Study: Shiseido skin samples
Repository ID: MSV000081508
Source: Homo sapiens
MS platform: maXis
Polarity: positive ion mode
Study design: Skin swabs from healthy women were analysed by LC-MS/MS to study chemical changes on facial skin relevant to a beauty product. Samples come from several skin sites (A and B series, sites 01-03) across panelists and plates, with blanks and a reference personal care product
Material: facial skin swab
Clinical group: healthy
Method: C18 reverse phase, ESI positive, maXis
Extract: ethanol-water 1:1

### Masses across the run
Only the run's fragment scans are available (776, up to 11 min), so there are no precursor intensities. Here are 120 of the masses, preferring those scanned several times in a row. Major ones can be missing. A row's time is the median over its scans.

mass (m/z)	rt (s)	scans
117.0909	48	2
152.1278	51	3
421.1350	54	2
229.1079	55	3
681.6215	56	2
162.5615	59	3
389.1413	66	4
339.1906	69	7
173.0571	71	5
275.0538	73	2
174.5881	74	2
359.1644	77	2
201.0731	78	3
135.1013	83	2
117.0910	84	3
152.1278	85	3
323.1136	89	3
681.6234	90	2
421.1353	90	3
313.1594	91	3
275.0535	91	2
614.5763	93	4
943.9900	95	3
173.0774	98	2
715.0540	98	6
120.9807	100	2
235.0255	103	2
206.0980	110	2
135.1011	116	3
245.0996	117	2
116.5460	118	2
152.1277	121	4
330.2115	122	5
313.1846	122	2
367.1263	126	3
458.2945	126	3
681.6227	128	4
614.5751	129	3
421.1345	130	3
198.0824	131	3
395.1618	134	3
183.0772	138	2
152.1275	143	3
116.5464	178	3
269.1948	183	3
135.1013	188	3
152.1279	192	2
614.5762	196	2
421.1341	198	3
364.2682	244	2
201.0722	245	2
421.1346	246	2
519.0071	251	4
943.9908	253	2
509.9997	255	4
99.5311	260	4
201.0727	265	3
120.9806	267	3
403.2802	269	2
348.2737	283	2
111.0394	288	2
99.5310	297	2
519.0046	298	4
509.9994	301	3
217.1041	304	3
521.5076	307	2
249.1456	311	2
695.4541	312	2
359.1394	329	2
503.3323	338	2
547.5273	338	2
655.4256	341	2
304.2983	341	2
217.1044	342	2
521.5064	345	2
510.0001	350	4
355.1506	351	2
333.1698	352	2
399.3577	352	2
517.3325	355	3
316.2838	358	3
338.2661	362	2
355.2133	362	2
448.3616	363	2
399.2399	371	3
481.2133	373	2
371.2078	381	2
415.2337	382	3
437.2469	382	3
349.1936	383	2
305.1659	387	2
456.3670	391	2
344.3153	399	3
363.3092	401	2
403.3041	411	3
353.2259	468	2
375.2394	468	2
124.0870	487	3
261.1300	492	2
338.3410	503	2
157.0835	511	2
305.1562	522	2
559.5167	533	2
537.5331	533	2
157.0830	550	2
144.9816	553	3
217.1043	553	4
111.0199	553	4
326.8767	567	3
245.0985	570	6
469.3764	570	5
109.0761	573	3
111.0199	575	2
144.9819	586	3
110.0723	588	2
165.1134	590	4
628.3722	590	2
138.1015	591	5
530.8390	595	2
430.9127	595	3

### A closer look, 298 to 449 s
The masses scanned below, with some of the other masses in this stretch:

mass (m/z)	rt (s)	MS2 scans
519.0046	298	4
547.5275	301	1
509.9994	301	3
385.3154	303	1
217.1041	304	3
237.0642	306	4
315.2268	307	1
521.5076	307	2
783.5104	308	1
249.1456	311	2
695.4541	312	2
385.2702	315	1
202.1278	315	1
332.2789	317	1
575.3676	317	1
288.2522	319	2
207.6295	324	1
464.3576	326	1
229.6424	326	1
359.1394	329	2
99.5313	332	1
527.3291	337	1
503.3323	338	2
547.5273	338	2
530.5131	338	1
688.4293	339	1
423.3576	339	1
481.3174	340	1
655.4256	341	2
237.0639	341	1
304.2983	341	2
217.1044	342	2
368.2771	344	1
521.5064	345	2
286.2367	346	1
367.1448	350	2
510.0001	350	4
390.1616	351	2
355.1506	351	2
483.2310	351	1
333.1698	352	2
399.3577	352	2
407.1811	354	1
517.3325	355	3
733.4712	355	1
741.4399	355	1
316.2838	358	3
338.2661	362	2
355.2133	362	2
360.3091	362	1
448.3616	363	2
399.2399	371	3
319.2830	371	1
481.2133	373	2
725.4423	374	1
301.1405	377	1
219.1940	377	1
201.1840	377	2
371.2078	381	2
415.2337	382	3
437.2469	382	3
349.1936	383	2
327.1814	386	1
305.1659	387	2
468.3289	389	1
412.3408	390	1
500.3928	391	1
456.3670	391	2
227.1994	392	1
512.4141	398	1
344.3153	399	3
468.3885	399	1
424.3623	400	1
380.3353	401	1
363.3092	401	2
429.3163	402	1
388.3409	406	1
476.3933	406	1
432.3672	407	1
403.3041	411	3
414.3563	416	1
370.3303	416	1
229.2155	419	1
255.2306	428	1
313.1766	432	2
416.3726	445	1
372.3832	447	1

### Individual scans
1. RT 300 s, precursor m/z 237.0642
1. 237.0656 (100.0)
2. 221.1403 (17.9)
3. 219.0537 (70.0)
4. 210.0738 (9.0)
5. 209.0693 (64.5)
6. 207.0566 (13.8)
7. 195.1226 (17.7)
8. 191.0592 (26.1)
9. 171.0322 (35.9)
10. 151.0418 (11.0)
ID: Reads as metal adduct ion. This scan alone may not settle the call. Estimated probability 0.85.

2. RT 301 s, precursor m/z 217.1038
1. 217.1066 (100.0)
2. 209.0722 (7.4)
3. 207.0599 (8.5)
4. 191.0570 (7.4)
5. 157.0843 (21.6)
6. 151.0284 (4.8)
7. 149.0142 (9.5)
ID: [M+H]+ of C6H12N6O3, probably OCNc1nc(NCO)nc(NCO)n1.

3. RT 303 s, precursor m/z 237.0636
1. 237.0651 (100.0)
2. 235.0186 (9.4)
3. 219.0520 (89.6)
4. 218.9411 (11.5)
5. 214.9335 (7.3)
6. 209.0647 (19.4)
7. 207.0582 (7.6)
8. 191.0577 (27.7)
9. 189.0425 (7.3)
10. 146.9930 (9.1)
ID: Reads as metal adduct ion. Estimated probability 0.87.

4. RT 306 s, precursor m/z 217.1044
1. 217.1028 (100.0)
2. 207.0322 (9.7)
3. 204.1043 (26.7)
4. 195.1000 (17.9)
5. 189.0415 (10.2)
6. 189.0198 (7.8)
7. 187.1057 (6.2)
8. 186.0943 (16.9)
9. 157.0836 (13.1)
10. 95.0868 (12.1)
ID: Precursor loses C2H4O2 to 157.0836. Small ions: 95.0868 C7H11+. No confident formula. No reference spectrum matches.

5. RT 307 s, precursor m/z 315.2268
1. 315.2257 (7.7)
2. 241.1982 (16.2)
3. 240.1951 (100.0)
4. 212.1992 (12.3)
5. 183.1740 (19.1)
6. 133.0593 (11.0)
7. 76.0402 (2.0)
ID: C16H31N2O4+; most likely C16H30N2O4 as [M+H]+. No structure assigned. Estimated probability 0.94. Class: Carboxylic acids and derivatives.
Peaks:
m/z 315.2257 C16H31N2O4+ (precursor)
m/z 240.1951 C14H26NO2+
m/z 212.1992 C13H26NO+
m/z 183.1740 C12H23O+
m/z 133.0593 C4H9N2O3+
Chance of each structure for C16H30N2O4 [M+H]+:
2-[[2-(dodecanoylamino)acetyl]amino]acetic acid, CCCCCCCCCCCC(=O)NCC(=O)NCC(=O)O (0.44)
none of these (0.56)

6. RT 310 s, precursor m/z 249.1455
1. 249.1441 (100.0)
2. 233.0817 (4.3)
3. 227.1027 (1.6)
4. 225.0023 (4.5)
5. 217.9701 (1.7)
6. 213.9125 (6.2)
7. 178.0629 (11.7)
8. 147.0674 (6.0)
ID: Ion formula probably C13H22NaO3+. This ion alone may not settle the call.

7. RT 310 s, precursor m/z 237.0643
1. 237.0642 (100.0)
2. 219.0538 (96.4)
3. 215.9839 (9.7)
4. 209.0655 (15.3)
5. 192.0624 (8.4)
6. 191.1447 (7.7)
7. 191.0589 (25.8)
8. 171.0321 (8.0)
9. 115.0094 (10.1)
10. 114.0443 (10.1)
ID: Reads as metal adduct ion. Estimated probability 0.87.

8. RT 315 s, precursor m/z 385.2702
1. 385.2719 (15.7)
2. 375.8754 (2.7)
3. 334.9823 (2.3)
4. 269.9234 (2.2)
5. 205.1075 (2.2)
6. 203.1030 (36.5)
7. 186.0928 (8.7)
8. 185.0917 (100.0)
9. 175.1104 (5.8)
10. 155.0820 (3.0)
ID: Tentative formulas, best first: C20H37N2O5+, score 0.27. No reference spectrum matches.

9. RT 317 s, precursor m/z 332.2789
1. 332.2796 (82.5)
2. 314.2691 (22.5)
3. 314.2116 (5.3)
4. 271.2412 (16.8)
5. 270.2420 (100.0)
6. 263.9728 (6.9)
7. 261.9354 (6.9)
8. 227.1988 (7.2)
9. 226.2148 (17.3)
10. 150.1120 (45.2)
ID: C18H38NO4+; most likely C18H37NO4 as [M+H]+. No structure assigned. Estimated probability 0.95.
Peaks:
m/z 332.2796 C18H38NO4+ (precursor)
m/z 314.2691 C18H36NO3+
m/z 270.2420 C16H32NO2+
m/z 227.1988 C14H27O2+
m/z 226.2148 C14H28NO+
m/z 150.1120 C6H16NO3+
Chance of each structure for C18H37NO4 [M+H]+:
CCCCCCCCCCCC(=O)N(CCO)CCOCCO (in silico) (0.21)
none of these (0.79)

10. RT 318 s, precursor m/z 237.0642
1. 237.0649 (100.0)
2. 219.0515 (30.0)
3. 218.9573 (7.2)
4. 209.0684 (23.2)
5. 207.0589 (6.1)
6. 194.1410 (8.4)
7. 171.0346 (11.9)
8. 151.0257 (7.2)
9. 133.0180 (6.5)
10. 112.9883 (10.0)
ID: Reads as metal adduct ion. This scan alone may not settle the call. Estimated probability 0.85.

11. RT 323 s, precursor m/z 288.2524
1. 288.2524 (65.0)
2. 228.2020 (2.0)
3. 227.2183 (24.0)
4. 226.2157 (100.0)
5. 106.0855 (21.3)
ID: [M+H]+ of C16H33NO3; a weak lead is N-[2-(2-hydroxyethoxy)ethyl]dodecanamide, CCCCCCCCCCCC(=O)NCCOCCO or something close to it. Estimated probability 0.54. Class: Fatty Acyls.
Peaks:
m/z 288.2524 C16H34NO3+ (precursor)
m/z 226.2157 C14H28NO+
m/z 106.0855 C4H12NO2+

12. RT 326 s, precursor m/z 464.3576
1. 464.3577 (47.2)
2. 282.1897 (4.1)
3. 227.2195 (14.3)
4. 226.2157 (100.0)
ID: Likely CCCCCCCCCCCC(=O)NCCOCCOCCOCCOCCOCCO or a close isomer (C24H49NO7, [M+H]+). Estimated probability 0.79. Class: Carboxylic acids and derivatives.
Peaks:
m/z 464.3577 C24H50NO7+ (precursor)
m/z 282.1897 C12H28NO6+
m/z 226.2157 C14H28NO+

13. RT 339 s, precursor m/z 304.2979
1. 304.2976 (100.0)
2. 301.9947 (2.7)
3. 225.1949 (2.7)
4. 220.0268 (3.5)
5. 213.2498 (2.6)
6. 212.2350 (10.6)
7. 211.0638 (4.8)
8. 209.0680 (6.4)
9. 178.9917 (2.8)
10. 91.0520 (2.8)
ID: The ion is C21H38N+. This scan alone may not settle the call.

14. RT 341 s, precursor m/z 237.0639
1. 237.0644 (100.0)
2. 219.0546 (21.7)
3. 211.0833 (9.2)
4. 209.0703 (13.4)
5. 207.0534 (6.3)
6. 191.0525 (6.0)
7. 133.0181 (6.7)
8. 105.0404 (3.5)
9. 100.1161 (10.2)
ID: Precursor loses H2O to 219.0546, CO to 209.0703, CH2O to 207.0534. No confident formula. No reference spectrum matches.

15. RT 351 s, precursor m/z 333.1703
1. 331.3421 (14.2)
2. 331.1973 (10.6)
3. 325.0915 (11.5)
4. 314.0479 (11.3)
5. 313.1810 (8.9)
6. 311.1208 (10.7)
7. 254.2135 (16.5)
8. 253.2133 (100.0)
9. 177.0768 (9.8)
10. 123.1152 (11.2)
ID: [M+Na]+ of C14H30O5S; a weak lead is C12-ae1s (tentative), CCCCCCCCCCCCOCCOS(=O)(=O)O or something close to it. Estimated probability 0.59. Class: Organic sulfuric acids and derivatives. This scan alone may not settle the call.
Peaks:
m/z 253.2133 C14H30NaO2+
m/z 177.0768 C7H13O5+

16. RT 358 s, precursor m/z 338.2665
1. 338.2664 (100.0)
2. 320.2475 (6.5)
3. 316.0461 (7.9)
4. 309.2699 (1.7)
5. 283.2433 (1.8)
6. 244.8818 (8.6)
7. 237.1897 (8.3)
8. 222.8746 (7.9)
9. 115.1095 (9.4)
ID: Ion formula probably C20H36NO3+. This scan alone may not settle the call.

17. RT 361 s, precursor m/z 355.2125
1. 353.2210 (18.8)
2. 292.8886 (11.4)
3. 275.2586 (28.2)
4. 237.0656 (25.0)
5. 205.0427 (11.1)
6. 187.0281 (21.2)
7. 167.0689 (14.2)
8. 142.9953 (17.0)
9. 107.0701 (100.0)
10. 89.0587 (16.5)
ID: [M+H]+ of C16H34O6S; a weak lead is 2-(2-dodecoxyethoxy)ethyl hydrogen sulfate, CCCCCCCCCCCCOCCOCCOS(=O)(=O)O or something close to it. Estimated probability 0.68. Class: Organic sulfuric acids and derivatives. This scan alone may not settle the call.
Peaks:
m/z 275.2586 C16H35O3+
m/z 187.0281 C4H11O6S+
m/z 167.0689 C9H11O3+
m/z 107.0701 C4H11O3+
m/z 89.0587 C4H9O2+

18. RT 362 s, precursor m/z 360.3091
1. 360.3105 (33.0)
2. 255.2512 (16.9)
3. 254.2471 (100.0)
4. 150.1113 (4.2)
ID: C20H42NO4+; most likely C20H41NO4 as [M+H]+. No structure assigned. Estimated probability 0.99.
Peaks:
m/z 360.3105 C20H42NO4+ (precursor)
m/z 254.2471 C16H32NO+
m/z 150.1113 C6H16NO3+
Chance of each structure for C20H41NO4 [M+H]+:
CCCCCCCCCCCCCC(=O)NCCOCCOCCO (in silico) (0.23)
none of these (0.77)

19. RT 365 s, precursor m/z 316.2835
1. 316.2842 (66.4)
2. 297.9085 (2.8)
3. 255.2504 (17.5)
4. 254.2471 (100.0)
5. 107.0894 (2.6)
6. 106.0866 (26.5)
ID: Likely N-[2-(2-hydroxyethoxy)ethyl]tetradecanamide, CCCCCCCCCCCCCC(=O)NCCOCCO or a close isomer (C18H37NO3, [M+H]+). Estimated probability 0.79. Class: Fatty Acyls.
Peaks:
m/z 316.2842 C18H38NO3+ (precursor)
m/z 254.2471 C16H32NO+
m/z 106.0866 C4H12NO2+

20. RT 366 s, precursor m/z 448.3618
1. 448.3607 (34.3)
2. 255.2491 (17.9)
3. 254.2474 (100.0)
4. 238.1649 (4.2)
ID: Ion formula probably C24H50NO6+. This ion alone may not settle the call. Estimated probability 0.52.
Peaks:
m/z 448.3607 C24H50NO6+ (precursor)
m/z 254.2474 C16H32NO+
m/z 238.1649 C10H24NO5+

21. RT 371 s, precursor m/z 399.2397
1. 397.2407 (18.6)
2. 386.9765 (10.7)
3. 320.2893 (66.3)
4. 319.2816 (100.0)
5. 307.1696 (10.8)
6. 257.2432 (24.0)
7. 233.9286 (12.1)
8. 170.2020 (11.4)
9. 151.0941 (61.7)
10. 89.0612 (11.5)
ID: The ion is C18H39O7S+. This scan alone may not settle the call. Much of the strong signal is not assigned to this ion.

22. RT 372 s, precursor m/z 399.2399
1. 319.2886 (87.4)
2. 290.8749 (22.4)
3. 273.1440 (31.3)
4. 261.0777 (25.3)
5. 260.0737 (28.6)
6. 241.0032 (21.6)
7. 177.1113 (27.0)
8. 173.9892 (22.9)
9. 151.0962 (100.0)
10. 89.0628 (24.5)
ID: Ion formula probably C18H39O7S+. This scan alone may not settle the call. Much of the strong signal is not assigned to this ion.

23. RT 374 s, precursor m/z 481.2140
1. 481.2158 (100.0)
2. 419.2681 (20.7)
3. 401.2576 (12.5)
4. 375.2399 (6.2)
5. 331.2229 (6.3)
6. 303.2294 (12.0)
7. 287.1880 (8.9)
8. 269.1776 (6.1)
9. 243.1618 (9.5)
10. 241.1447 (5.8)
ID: Precursor loses SO3 to 401.2576. No confident formula. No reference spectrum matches.

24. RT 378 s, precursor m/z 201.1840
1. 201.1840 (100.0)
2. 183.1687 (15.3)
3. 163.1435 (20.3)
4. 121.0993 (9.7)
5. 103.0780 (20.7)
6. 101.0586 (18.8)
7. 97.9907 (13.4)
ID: Ion formula probably C12H25O2+.

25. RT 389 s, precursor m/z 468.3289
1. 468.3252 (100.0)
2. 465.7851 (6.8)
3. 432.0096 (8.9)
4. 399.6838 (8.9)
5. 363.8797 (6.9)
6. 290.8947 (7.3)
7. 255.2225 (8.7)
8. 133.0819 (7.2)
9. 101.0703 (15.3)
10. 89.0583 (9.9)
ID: Small ions: 101.0703 C4H9N2O+, 89.0583 C4H9O2+. No confident formula. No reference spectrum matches.

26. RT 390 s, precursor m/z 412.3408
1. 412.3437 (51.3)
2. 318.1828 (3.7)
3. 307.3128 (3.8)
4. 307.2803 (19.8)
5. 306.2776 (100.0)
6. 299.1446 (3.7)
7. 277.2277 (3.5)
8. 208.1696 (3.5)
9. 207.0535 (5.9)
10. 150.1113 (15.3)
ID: The ion is C24H46NO4+. Estimated probability 0.99. Class: Fatty Acyls.
Peaks:
m/z 412.3437 C24H46NO4+ (precursor)
m/z 306.2776 C20H36NO+
m/z 150.1113 C6H16NO3+

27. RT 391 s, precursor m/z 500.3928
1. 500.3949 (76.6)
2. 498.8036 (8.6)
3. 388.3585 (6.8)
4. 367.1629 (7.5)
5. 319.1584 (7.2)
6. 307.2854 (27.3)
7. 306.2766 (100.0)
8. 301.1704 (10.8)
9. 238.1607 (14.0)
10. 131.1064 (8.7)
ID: Tentative formulas, best first: C28H54NO6+, score 0.22. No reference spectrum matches.

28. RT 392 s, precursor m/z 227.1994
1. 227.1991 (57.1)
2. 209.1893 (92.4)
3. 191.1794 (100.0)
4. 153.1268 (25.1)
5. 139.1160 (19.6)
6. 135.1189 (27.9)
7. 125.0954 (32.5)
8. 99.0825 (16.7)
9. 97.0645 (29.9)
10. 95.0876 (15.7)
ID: The ion is C14H27O2+. Estimated probability 0.99.
Peaks:
m/z 227.1991 C14H27O2+ (precursor)
m/z 209.1893 C14H25O+
m/z 191.1794 C14H23+
m/z 153.1268 C10H17O+
m/z 125.0954 C8H13O+
m/z 97.0645 C6H9O+
Chance of each structure for C14H26O2 [M+H]+:
delta-Tetradecalactone, CCCCCCCCCC1CCCC(=O)O1 (0.24)
gamma-Tetradecalactone, CCCCCCCCCCC1CCC(=O)O1 (0.05)
5-(5-methylnonyl)oxolan-2-one, CCCCC(C)CCCCC1CCC(=O)O1 (0.03)
none of these (0.68)

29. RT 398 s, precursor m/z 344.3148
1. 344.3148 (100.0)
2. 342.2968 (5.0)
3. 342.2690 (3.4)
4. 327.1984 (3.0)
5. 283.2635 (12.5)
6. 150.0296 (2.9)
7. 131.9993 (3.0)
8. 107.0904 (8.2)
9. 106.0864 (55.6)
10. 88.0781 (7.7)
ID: Ion formula probably C20H42NO3+. This scan alone may not settle the call. Estimated probability 0.86.
Peaks:
m/z 344.3148 C20H42NO3+ (precursor)
m/z 283.2635 C18H35O2+
m/z 106.0864 C4H12NO2+
Chance of each structure for C20H41NO3 [M+H]+:
N-[2-(2-hydroxyethoxy)ethyl]hexadecanamide, CCCCCCCCCCCCCCCC(=O)NCCOCCO (0.14)
none of these (0.86)

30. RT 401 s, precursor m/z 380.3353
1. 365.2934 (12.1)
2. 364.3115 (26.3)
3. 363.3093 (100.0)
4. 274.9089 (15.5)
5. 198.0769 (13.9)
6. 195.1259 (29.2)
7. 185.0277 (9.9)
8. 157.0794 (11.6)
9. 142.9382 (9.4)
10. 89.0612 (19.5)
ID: [M+NH4]+ of C20H42O5; a weak lead is 3,6,9,12-Tetraoxatetracosan-1-ol, CCCCCCCCCCCCOCCOCCOCCOCCO or something close to it. This scan alone may not settle the call. Estimated probability 0.52.
Peaks:
m/z 363.3093 C20H43O5+

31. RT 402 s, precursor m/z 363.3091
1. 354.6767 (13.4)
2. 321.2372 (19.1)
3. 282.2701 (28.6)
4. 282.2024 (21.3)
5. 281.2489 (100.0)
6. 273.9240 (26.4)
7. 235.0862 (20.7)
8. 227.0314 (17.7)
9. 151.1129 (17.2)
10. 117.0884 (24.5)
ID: Appears at about the same time as scan 30, and the two masses fit one molecule, C20H42O5, as [M+NH4]+ there and [M+H]+ here. So this ion is probably C20H43O5+.

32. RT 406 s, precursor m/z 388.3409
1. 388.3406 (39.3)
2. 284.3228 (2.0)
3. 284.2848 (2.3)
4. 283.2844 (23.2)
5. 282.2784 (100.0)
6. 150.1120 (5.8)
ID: Ion formula probably C22H46NO4+. Estimated probability 0.63.
Peaks:
m/z 388.3406 C22H46NO4+ (precursor)
m/z 282.2784 C18H36NO+
m/z 150.1120 C6H16NO3+
Chance of each structure for C22H45NO4 [M+H]+:
N-[2-[2-(2-hydroxyethoxy)ethoxy]ethyl]hexadecanamide, CCCCCCCCCCCCCCCC(=O)NCCOCCOCCO (0.14)
none of these (0.86)

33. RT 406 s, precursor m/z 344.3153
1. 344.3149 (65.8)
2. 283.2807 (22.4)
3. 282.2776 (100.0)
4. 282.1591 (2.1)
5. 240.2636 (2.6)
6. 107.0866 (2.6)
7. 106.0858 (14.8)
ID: Ion formula probably C20H42NO3+. Estimated probability 0.88.
Peaks:
m/z 344.3149 C20H42NO3+ (precursor)
m/z 282.2776 C18H36NO+
m/z 106.0858 C4H12NO2+
Chance of each structure for C20H41NO3 [M+H]+:
N-[2-(2-hydroxyethoxy)ethyl]hexadecanamide, CCCCCCCCCCCCCCCC(=O)NCCOCCO (0.17)
none of these (0.83)

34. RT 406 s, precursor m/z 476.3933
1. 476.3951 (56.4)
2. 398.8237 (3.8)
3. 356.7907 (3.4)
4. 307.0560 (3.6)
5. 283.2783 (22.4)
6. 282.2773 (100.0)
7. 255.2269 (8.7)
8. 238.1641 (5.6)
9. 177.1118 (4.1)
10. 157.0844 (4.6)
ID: Tentative formulas, best first: C26H54NO6+, score 0.17. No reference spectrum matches.

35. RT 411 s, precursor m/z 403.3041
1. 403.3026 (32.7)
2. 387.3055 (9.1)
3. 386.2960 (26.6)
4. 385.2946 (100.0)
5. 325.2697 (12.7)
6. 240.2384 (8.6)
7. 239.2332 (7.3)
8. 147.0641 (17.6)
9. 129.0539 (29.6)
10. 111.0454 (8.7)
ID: The ion is C22H43O6+. Estimated probability 0.99. Class: Fatty Acyls.
Peaks:
m/z 403.3026 C22H43O6+ (precursor)
m/z 385.2946 C22H41O5+
m/z 147.0641 C6H11O4+
m/z 129.0539 C6H9O3+
m/z 111.0454 C6H7O2+
Chance of each structure for C22H44O7 [M+H-H2O]+:
CCCCCCCCCCCCCCCC(=O)OC(C(O)CO)C(O)C(O)CO (0.13)
CCCCCCCCCCCCCCCC(=O)OC(CO)C(O)C(O)C(O)CO (0.10)
2,3,4,5,6-pentahydroxyhexyl hexadecanoate, CCCCCCCCCCCCCCCC(=O)OCC(O)C(O)C(O)C(O)CO (0.05)
none of these (0.72)

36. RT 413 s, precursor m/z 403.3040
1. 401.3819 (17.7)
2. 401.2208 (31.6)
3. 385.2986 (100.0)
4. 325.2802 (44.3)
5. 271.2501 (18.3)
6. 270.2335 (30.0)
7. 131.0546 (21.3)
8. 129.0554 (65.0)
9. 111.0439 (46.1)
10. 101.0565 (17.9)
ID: Ion formula probably C22H43O6+. Estimated probability 0.69. Class: Fatty Acyls.
Peaks:
m/z 385.2986 C22H41O5+
m/z 129.0554 C6H9O3+
m/z 111.0439 C6H7O2+
Chance of each structure for C22H42O6 [M+H]+:
Span 40, CCCCCCCCCCCCCCCC(=O)OCC(O)C1OCC(O)C1O (0.31)
none of these (0.69)

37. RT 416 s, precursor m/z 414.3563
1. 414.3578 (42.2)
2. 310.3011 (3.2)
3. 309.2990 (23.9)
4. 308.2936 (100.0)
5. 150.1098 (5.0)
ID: The ion is C24H48NO4+. Estimated probability 1.00. Class: Carboxylic acids and derivatives.
Peaks:
m/z 414.3578 C24H48NO4+ (precursor)
m/z 308.2936 C20H38NO+

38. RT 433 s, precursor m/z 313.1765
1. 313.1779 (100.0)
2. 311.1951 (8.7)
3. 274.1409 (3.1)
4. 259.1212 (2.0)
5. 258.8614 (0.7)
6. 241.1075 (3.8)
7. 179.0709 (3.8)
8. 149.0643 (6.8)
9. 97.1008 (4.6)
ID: The ion is C18H26NaO3+. This ion alone may not settle the call.

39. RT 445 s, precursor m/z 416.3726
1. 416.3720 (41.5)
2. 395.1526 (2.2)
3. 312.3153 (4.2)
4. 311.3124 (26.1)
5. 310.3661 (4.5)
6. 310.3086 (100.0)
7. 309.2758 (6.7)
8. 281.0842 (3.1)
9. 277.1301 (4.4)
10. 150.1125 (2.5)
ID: Tentative formulas, best first: C24H50NO4+, score 0.23. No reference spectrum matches.

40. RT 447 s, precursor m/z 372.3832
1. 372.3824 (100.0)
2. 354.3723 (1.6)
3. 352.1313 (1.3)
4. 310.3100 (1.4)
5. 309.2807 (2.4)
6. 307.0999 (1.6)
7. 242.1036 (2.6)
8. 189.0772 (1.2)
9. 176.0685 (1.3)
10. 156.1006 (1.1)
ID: Precursor loses H2O to 354.3723. No confident formula. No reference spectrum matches.

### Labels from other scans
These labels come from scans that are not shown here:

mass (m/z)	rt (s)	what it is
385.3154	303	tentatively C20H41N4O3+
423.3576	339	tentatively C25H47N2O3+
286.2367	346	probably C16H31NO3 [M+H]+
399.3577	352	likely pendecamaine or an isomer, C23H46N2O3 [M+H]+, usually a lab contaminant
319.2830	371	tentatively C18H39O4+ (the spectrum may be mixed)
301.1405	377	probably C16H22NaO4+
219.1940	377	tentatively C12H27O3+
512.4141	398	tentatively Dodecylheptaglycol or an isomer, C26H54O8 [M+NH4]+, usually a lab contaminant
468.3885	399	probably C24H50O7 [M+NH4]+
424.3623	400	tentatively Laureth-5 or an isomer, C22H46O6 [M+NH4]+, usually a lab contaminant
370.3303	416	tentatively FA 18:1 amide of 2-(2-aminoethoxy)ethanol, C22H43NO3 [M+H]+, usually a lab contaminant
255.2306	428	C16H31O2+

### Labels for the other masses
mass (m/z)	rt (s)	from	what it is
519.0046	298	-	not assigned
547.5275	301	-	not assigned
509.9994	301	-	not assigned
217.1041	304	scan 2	likely OCNc1nc(NCO)nc(NCO)n1, C6H12N6O3 [M+H]+, usually a lab contaminant
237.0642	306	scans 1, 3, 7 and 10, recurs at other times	probably a metal adduct ion (perhaps background, or a peak's tail)
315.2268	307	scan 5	probably C16H30N2O4 [M+H]+
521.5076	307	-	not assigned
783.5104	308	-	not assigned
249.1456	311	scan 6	tentatively C13H22NaO3+
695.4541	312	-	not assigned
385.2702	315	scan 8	not assigned
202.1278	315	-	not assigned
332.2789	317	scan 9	probably C18H37NO4 [M+H]+
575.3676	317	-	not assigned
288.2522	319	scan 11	tentatively N-[2-(2-hydroxyethoxy)ethyl]dodecanamide or an isomer, C16H33NO3 [M+H]+, usually a lab contaminant
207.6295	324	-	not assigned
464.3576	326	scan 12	likely CCCCCCCCCCCC(=O)NCCOCCOCCOCCOCCOCCO or an isomer, C24H49NO7 [M+H]+, usually a lab contaminant
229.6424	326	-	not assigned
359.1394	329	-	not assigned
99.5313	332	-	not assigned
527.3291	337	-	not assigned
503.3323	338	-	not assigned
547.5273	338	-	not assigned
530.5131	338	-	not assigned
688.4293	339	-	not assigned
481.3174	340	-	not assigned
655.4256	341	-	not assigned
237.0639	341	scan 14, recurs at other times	not assigned (perhaps background, or a peak's tail)
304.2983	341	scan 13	probably C21H38N+
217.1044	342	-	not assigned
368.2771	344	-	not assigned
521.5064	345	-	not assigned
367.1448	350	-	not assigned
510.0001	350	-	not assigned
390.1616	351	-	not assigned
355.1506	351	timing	probably [M+2Na-H]+ of the molecule that gives 333.1698 (tentatively C12-ae1s (tentative) or an isomer), usually a lab contaminant
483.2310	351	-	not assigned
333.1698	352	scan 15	tentatively C12-ae1s (tentative) or an isomer, C14H30O5S [M+Na]+, usually a lab contaminant
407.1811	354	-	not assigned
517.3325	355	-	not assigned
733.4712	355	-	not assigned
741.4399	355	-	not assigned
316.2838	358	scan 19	likely N-[2-(2-hydroxyethoxy)ethyl]tetradecanamide or an isomer, C18H37NO3 [M+H]+, usually a lab contaminant
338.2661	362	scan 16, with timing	tentatively C20H36NO3+, though it may just be [M+Na]+ of the molecule that gives 316.2838 (likely N-[2-(2-hydroxyethoxy)ethyl]tetradecanamide or an isomer), usually a lab contaminant
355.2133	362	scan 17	tentatively 2-(2-dodecoxyethoxy)ethyl hydrogen sulfate or an isomer, C16H34O6S [M+H]+, usually a lab contaminant
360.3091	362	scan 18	probably C20H41NO4 [M+H]+
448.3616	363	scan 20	tentatively C24H50NO6+
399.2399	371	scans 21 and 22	probably C18H39O7S+ (the spectrum may be mixed)
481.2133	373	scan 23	not assigned
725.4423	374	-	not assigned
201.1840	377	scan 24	tentatively C12H25O2+
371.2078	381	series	probably a PEG-type polymer or detergent, one of a series with steps of C2H4O
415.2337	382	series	probably a PEG-type polymer or detergent, one of a series with steps of C2H4O
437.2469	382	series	probably a PEG-type polymer or detergent, one of a series with steps of C2H4O
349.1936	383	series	probably a PEG-type polymer or detergent, one of a series with steps of C2H4O
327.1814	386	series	probably a PEG-type polymer or detergent, one of a series with steps of C2H4O
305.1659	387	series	probably a PEG-type polymer or detergent, one of a series with steps of C2H4O
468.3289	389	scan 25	not assigned
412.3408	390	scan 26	C24H46NO4+
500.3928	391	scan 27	not assigned
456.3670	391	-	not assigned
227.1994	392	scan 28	C14H27O2+
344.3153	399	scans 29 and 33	tentatively C20H42NO3+
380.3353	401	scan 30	tentatively 3,6,9,12-Tetraoxatetracosan-1-ol or an isomer, C20H42O5 [M+NH4]+, usually a lab contaminant
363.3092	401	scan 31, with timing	probably [M+H]+ of the molecule that gives 380.3353 (tentatively 3,6,9,12-Tetraoxatetracosan-1-ol or an isomer), usually a lab contaminant
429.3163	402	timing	probably [M+Na]+ of the molecule that gives 424.3623 (tentatively Laureth-5 or an isomer), usually a lab contaminant
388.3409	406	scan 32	tentatively C22H46NO4+
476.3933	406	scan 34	not assigned
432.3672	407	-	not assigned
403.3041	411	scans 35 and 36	C22H43O6+
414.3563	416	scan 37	C24H48NO4+
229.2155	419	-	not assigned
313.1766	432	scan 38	probably C18H26NaO3+
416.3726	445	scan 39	not assigned
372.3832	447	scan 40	not assigned

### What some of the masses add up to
- At 352 s, 2 masses probably come from one molecule, tentatively C12-ae1s (tentative) or an isomer (C14H30O5S), usually a lab contaminant: 333.1698 [M+Na]+ and 355.1506 [M+2Na-H]+.
- At 400 s, 2 masses probably come from one molecule, tentatively Laureth-5 or an isomer (C22H46O6), usually a lab contaminant: 424.3623 [M+NH4]+ and 429.3163 [M+Na]+.
- At 401 s, 2 masses probably come from one molecule, tentatively 3,6,9,12-Tetraoxatetracosan-1-ol or an isomer (C20H42O5), usually a lab contaminant: 380.3353 [M+NH4]+ and 363.3092 [M+H]+.